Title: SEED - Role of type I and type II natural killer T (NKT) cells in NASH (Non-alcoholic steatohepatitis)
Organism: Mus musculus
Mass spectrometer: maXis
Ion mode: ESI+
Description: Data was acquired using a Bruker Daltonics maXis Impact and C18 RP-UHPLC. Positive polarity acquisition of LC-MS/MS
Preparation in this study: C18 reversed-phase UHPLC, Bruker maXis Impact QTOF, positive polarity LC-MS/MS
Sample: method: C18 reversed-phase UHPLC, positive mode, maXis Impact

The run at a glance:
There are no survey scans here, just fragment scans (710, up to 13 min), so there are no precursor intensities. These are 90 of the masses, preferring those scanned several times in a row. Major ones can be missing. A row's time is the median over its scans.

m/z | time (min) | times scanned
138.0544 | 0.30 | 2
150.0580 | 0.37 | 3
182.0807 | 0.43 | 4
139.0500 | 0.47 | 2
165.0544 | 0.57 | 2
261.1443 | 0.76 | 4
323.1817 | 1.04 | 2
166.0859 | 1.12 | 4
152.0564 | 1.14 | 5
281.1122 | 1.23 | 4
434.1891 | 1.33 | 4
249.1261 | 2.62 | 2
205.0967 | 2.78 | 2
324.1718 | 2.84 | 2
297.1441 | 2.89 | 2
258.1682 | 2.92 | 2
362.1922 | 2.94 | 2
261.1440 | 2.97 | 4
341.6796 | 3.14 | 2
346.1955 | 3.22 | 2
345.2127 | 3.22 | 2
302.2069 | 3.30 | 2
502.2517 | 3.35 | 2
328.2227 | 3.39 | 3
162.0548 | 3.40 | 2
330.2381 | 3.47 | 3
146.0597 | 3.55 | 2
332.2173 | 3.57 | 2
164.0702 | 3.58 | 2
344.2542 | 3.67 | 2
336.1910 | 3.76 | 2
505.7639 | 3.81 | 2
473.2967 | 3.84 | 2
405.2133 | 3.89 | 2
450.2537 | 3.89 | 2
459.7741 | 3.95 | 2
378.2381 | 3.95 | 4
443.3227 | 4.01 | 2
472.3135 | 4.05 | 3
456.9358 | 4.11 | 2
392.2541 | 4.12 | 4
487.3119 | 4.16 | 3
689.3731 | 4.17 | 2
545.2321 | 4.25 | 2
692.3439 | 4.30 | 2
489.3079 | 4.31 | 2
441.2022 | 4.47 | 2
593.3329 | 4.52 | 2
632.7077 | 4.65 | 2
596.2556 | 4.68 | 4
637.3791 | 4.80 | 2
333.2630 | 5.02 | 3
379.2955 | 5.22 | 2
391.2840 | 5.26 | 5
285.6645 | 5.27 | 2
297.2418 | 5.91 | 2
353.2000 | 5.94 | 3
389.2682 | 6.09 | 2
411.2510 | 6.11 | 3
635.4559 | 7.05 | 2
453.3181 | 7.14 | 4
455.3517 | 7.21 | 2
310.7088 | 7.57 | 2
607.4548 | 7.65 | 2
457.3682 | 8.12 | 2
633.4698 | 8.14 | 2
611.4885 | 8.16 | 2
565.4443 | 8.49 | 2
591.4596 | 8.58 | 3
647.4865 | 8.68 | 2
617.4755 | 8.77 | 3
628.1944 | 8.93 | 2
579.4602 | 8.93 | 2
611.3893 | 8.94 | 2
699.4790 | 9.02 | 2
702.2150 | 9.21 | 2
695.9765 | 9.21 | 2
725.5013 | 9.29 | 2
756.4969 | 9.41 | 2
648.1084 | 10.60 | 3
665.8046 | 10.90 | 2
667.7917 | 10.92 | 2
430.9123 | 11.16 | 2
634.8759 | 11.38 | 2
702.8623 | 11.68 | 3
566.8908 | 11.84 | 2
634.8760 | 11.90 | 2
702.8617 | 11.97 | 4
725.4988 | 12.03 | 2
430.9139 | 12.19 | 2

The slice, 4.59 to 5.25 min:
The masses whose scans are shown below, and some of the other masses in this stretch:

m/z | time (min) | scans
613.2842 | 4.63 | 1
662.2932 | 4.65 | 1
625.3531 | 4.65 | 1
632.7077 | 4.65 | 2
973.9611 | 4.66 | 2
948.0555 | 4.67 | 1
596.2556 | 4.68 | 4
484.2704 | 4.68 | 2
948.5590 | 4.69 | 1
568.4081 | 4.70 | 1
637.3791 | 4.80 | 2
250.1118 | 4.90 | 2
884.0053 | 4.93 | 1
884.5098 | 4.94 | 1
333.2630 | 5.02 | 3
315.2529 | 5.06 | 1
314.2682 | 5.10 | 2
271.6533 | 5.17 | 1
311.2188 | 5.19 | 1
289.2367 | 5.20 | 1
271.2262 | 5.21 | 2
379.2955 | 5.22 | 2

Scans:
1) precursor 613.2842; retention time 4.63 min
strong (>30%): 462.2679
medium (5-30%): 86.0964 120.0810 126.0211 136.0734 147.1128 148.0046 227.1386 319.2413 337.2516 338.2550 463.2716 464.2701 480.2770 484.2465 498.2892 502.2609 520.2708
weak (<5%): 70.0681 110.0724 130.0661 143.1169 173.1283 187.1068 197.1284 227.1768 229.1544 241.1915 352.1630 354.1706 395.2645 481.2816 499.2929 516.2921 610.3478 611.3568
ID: Tentative composition C26H49N2O10S2+.
Peak assignments: 86.0964 C5H12N+; 147.1128 C6H15N2O2+; 173.1283 C8H17N2O2+; 227.1386 C11H19N2O3+; 229.1544 C11H21N2O3+; 462.2679 C22H40NO9+ (loss of C4H9NOS2); 498.2892 C23H48NO6S2+ (loss of C3HNO4)
Chance of each structure for C26H45NO10S2 [M+NH4]+: 0.38 3-Sulfocholyltaurine, CC(CCC(=O)NCCS(=O)(=O)O)C1CCC2C3C(O)CC4CC(OS(=O)(=O)O)CCC4(C)C3CC(O)C12C; 0.06 CC(CCC(=O)NCCS(=O)(=O)O)C1CCC2C3C(OS(=O)(=O)O)CC4CC(O)CCC4(C)C3CC(O)C12C; 0.56 something else

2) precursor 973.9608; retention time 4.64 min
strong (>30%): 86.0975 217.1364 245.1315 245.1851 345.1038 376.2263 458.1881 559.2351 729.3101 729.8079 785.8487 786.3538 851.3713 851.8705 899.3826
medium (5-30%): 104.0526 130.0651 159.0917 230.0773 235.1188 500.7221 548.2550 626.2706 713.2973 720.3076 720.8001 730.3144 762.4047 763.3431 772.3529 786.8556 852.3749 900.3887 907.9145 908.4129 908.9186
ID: By mass alone: 159.0917 C10H11N2+, 130.0651 C9H8N+. No confident formula. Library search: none.

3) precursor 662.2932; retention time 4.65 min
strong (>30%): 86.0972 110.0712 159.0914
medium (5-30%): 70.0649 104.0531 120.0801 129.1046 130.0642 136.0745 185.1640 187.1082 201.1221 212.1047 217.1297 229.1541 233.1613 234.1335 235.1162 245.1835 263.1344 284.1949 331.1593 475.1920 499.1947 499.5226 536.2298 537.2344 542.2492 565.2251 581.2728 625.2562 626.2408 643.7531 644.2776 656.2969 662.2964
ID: By mass alone: 159.0914 C10H11N2+, 110.0712 C5H8N3+, 70.0649 C4H8N+. No confident formula. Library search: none.

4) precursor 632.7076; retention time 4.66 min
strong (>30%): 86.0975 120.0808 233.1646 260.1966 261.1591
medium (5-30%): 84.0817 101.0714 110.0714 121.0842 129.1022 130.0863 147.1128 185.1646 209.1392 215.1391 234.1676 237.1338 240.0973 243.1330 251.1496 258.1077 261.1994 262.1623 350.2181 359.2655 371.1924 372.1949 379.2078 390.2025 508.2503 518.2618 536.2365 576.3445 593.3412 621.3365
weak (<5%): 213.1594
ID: By mass alone: 147.1128 C6H15N2O2+, 130.0863 C6H12NO2+, 129.1022 C6H13N2O+, 110.0714 C5H8N3+, 101.0714 C4H9N2O+. No confident formula. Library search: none.

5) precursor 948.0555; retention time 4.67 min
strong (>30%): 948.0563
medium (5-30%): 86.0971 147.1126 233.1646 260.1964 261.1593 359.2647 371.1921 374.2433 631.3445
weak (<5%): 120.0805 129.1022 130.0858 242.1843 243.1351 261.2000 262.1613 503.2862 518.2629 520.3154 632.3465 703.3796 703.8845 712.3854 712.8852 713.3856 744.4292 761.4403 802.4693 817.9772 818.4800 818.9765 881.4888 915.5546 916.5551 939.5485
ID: By mass alone: 147.1126 C6H15N2O2+, 129.1022 C6H13N2O+. No confident formula. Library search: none.

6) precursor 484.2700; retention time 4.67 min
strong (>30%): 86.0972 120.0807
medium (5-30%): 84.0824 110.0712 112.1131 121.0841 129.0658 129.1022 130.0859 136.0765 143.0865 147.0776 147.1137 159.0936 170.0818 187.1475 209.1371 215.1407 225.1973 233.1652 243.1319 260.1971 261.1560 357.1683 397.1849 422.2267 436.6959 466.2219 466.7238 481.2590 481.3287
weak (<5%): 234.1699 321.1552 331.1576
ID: By mass alone: 130.0859 C6H12NO2+, 129.1022 C6H13N2O+, 129.0658 C5H9N2O2+, 110.0712 C5H8N3+. No confident formula. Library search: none.

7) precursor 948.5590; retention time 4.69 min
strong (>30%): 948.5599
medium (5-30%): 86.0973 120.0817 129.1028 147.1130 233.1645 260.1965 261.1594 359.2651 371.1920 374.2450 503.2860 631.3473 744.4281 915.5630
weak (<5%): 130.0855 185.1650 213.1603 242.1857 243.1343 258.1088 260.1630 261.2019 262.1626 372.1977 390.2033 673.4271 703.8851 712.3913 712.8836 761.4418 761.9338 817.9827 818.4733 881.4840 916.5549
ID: By mass alone: 147.1130 C6H15N2O2+, 129.1028 C6H13N2O+. No confident formula. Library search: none.

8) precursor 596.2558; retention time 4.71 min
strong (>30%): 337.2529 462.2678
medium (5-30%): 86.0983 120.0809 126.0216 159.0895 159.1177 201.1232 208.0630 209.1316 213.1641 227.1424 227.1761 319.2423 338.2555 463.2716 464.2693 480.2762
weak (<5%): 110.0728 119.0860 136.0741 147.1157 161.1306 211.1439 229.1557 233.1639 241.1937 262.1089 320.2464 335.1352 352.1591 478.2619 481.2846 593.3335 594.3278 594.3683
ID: [M+H]+ of C26H45NO10S2; a weak lead is 3-Sulfocholyltaurine, CC(CCC(=O)NCCS(=O)(=O)O)C1CCC2C3C(O)CC4CC(OS(=O)(=O)O)CCC4(C)C3CC(O)C12C or something close to it. Class: Steroids and steroid derivatives.
Peak assignments: 126.0216 C2H8NO3S+; 208.0630 C7H14NO4S+; 209.1316 C16H17+; 213.1641 C16H21+; 227.1424 C16H19O+; 319.2423 C24H31+; 337.2529 C24H33O+; 352.1591 C14H26NO9+; 462.2678 C22H40NO9+ (loss of C4H6OS2)
Chance of each structure for C26H45NO10S2 [M+H]+: 0.40 3-Sulfocholyltaurine, CC(CCC(=O)NCCS(=O)(=O)O)C1CCC2C3C(O)CC4CC(OS(=O)(=O)O)CCC4(C)C3CC(O)C12C; 0.13 CC(CCC(=O)NCCS(=O)(=O)O)C1CCC2C3C(OS(=O)(=O)O)CC4CC(O)CCC4(C)C3CC(O)C12C; 0.06 CC(CCC(=O)NCCS(=O)(=O)O)C1CCC2C3C(OS(=O)(=O)O)C(O)C4CC(O)CCC4(C)C3CCC12C; 0.41 something else

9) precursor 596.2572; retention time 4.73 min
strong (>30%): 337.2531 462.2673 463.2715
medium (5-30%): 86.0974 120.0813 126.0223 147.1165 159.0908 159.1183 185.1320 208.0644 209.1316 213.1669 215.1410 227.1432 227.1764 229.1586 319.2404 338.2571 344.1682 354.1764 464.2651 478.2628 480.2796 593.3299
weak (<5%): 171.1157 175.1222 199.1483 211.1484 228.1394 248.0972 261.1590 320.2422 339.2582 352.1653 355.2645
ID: [M+H]+ of C26H45NO10S2; a weak lead is 3-Sulfocholyltaurine, CC(CCC(=O)NCCS(=O)(=O)O)C1CCC2C3C(O)CC4CC(OS(=O)(=O)O)CCC4(C)C3CC(O)C12C or something close to it. Class: Steroids and steroid derivatives.
Peak assignments: 126.0223 C2H8NO3S+; 147.1165 C11H15+; 185.1320 C14H17+; 199.1483 C15H19+; 208.0644 C7H14NO4S+; 209.1316 C16H17+; 211.1484 C16H19+; 213.1669 C13H25S+; 227.1432 C16H19O+; 229.1586 C16H21O+; 319.2404 C24H31+; 337.2531 C24H33O+; 462.2673 C22H40NO9+ (loss of C4H6OS2); 478.2628 C22H40NO10+ (loss of C4H6S2)
Chance of each structure for C26H45NO10S2 [M+H]+: 0.40 3-Sulfocholyltaurine, CC(CCC(=O)NCCS(=O)(=O)O)C1CCC2C3C(O)CC4CC(OS(=O)(=O)O)CCC4(C)C3CC(O)C12C; 0.13 CC(CCC(=O)NCCS(=O)(=O)O)C1CCC2C3C(OS(=O)(=O)O)CC4CC(O)CCC4(C)C3CC(O)C12C; 0.06 CC(CCC(=O)NCCS(=O)(=O)O)C1CCC2C3C(OS(=O)(=O)O)C(O)C4CC(O)CCC4(C)C3CCC12C; 0.41 something else

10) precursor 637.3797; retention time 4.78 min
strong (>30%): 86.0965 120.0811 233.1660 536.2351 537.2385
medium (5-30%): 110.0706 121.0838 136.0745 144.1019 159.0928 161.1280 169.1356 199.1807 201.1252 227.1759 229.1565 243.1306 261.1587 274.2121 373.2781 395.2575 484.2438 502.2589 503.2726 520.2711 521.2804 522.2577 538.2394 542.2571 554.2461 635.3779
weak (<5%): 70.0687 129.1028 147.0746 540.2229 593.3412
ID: By mass alone: 144.1019 C7H14NO2+, 110.0706 C5H8N3+, 86.0965 C5H12N+. No confident formula. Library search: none.

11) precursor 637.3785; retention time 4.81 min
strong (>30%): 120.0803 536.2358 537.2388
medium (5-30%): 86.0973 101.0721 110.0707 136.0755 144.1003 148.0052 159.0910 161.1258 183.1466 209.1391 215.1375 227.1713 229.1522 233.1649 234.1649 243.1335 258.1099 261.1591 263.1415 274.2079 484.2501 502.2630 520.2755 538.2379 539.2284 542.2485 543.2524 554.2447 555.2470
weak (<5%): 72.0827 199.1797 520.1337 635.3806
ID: By mass alone: 159.0910 C10H11N2+, 136.0755 C8H10NO+, 110.0707 C5H8N3+. No confident formula. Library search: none.

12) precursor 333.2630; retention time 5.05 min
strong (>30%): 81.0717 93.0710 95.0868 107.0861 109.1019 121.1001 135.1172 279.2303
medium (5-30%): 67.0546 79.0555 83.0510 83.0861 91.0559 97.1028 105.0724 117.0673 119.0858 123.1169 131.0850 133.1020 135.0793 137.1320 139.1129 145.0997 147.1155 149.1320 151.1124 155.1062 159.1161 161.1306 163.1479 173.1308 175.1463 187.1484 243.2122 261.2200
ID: Ion C18H37O5+, likely [M+H]+ of C18H36O5; structure open. Class: Fatty Acyls.
Peak assignments: 67.0546 C5H7+; 83.0861 C6H11+; 107.0861 C8H11+; 109.1019 C8H13+; 119.0858 C9H11+; 121.1001 C9H13+; 123.1169 C9H15+; 131.0850 C10H11+; 133.1020 C10H13+; 135.0793 C9H11O+; 135.1172 C10H15+; 137.1320 C10H17+; 149.1320 C11H17+; 151.1124 C10H15O+; 155.1062 C9H15O2+; 159.1161 C12H15+; 163.1479 C12H19+; 261.2200 C18H29O+; 279.2303 C18H31O2+ (loss of 3 H2O)

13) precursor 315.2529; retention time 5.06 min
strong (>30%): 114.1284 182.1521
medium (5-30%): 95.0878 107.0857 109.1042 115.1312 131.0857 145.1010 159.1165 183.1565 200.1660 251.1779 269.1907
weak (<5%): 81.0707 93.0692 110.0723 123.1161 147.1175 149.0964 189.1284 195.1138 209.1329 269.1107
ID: Tentative composition C18H35O4+. Another ion of the same compound would help confirm this. Some main peaks are unassigned, so the spectrum may be mixed.

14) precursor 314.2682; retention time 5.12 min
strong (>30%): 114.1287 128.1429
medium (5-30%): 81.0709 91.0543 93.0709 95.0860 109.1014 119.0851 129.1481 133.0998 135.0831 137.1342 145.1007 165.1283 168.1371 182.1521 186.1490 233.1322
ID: Composition C18H36NO3+; not identified further. A better scan would help confirm this.
Peak assignments: 91.0543 C7H7+; 95.0860 C7H11+; 109.1014 C8H13+; 119.0851 C9H11+; 128.1429 C8H18N+ (loss of C10H18O3); 145.1007 C11H13+; 168.1371 C10H18NO+ (loss of C8H18O2); 186.1490 C10H20NO2+ (loss of C8H16O)

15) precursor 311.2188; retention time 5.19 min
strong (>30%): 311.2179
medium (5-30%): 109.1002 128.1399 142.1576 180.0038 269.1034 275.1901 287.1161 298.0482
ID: Composition C16H32NaO4+; not identified further. Another ion of the same compound would help confirm this.

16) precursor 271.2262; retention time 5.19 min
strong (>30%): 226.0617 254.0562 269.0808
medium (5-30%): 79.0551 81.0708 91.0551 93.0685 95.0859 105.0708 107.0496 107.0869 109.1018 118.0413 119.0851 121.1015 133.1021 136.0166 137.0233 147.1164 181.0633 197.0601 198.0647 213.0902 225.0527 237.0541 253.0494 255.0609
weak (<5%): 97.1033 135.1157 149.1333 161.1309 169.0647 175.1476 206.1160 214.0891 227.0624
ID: Composition C16H31O3+; not identified further. Another ion of the same compound would help confirm this. Some main peaks are unassigned, so the spectrum may be mixed.

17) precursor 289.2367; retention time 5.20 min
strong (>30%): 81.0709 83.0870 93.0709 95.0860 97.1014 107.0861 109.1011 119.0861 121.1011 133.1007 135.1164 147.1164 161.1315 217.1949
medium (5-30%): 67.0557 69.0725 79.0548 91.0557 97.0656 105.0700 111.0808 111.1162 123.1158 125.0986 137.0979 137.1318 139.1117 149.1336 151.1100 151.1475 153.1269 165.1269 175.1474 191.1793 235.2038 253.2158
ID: Ion C16H33O4+, likely [M+H]+ of C16H32O4; structure open.
Peak assignments: 79.0548 C6H7+; 95.0860 C7H11+; 97.0656 C6H9O+; 97.1014 C7H13+ (loss of C9H20O4); 105.0700 C8H9+; 107.0861 C8H11+; 109.1011 C8H13+; 111.0808 C7H11O+; 111.1162 C8H15+ (loss of C8H18O4); 119.0861 C9H11+; 121.1011 C9H13+; 123.1158 C9H15+; 133.1007 C10H13+; 135.1164 C10H15+; 137.1318 C10H17+; 139.1117 C9H15O+; 147.1164 C11H15+; 151.1475 C11H19+; 153.1269 C10H17O+; 175.1474 C13H19+; 191.1793 C14H23+; 217.1949 C16H25+; 253.2158 C16H29O2+ (loss of 2 H2O)
Chance of each structure for C16H32O4 [M+H]+: 0.06 9,16-dihydroxy-palmitic acid, O=C(O)CCCCCCCC(O)CCCCCCCO; 0.05 10,16-dihydroxyhexadecanoic acid, O=C(O)CCCCCCCCC(O)CCCCCCO; 0.04 8,16-dihydroxyhexadecanoic acid, O=C(O)CCCCCCC(O)CCCCCCCCO; 0.85 something else

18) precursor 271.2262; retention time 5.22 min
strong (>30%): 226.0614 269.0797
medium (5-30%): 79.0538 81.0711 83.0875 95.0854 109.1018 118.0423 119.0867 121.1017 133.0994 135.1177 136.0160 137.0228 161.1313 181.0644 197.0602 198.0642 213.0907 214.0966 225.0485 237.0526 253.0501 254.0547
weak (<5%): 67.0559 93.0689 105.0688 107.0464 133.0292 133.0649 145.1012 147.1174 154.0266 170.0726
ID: Composition C16H31O3+; not identified further. Another ion of the same compound would help confirm this. Some main peaks are unassigned, so the spectrum may be mixed.

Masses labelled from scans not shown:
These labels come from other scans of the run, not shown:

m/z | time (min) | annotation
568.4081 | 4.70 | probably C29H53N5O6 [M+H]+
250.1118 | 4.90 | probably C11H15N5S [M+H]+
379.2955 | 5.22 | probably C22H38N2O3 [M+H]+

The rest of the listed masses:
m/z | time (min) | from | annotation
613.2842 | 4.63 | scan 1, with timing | probably [M+NH4]+ of the molecule that gives 596.2556 (tentatively 3-Sulfocholyltaurine or an isomer)
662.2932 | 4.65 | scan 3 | unknown
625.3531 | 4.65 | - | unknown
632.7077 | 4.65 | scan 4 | unknown
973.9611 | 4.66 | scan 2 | unknown
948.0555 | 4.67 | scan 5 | unknown
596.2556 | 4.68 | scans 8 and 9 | tentatively 3-Sulfocholyltaurine or an isomer, C26H45NO10S2 [M+H]+
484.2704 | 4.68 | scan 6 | unknown
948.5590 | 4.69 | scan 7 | unknown
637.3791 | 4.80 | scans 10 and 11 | unknown
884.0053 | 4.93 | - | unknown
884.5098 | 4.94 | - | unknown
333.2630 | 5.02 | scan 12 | probably C18H36O5 [M+H]+
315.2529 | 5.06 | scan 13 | tentatively C18H35O4+ (the spectrum may be mixed)
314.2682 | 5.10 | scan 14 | probably C18H36NO3+
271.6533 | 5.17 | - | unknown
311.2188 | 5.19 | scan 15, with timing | probably [M+Na]+ of the molecule that gives 289.2367 (C16H32O4)
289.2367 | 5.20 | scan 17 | probably C16H32O4 [M+H]+
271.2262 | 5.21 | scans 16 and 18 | probably C16H31O3+ (the spectrum may be mixed)

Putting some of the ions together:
- At 4.68 min, 2 masses probably come from one molecule, tentatively 3-Sulfocholyltaurine or an isomer (C26H45NO10S2): 596.2556 [M+H]+ and 613.2842 [M+NH4]+.
- At 5.20 min, 2 masses probably come from one molecule, C16H32O4: 289.2367 [M+H]+ and 311.2188 [M+Na]+.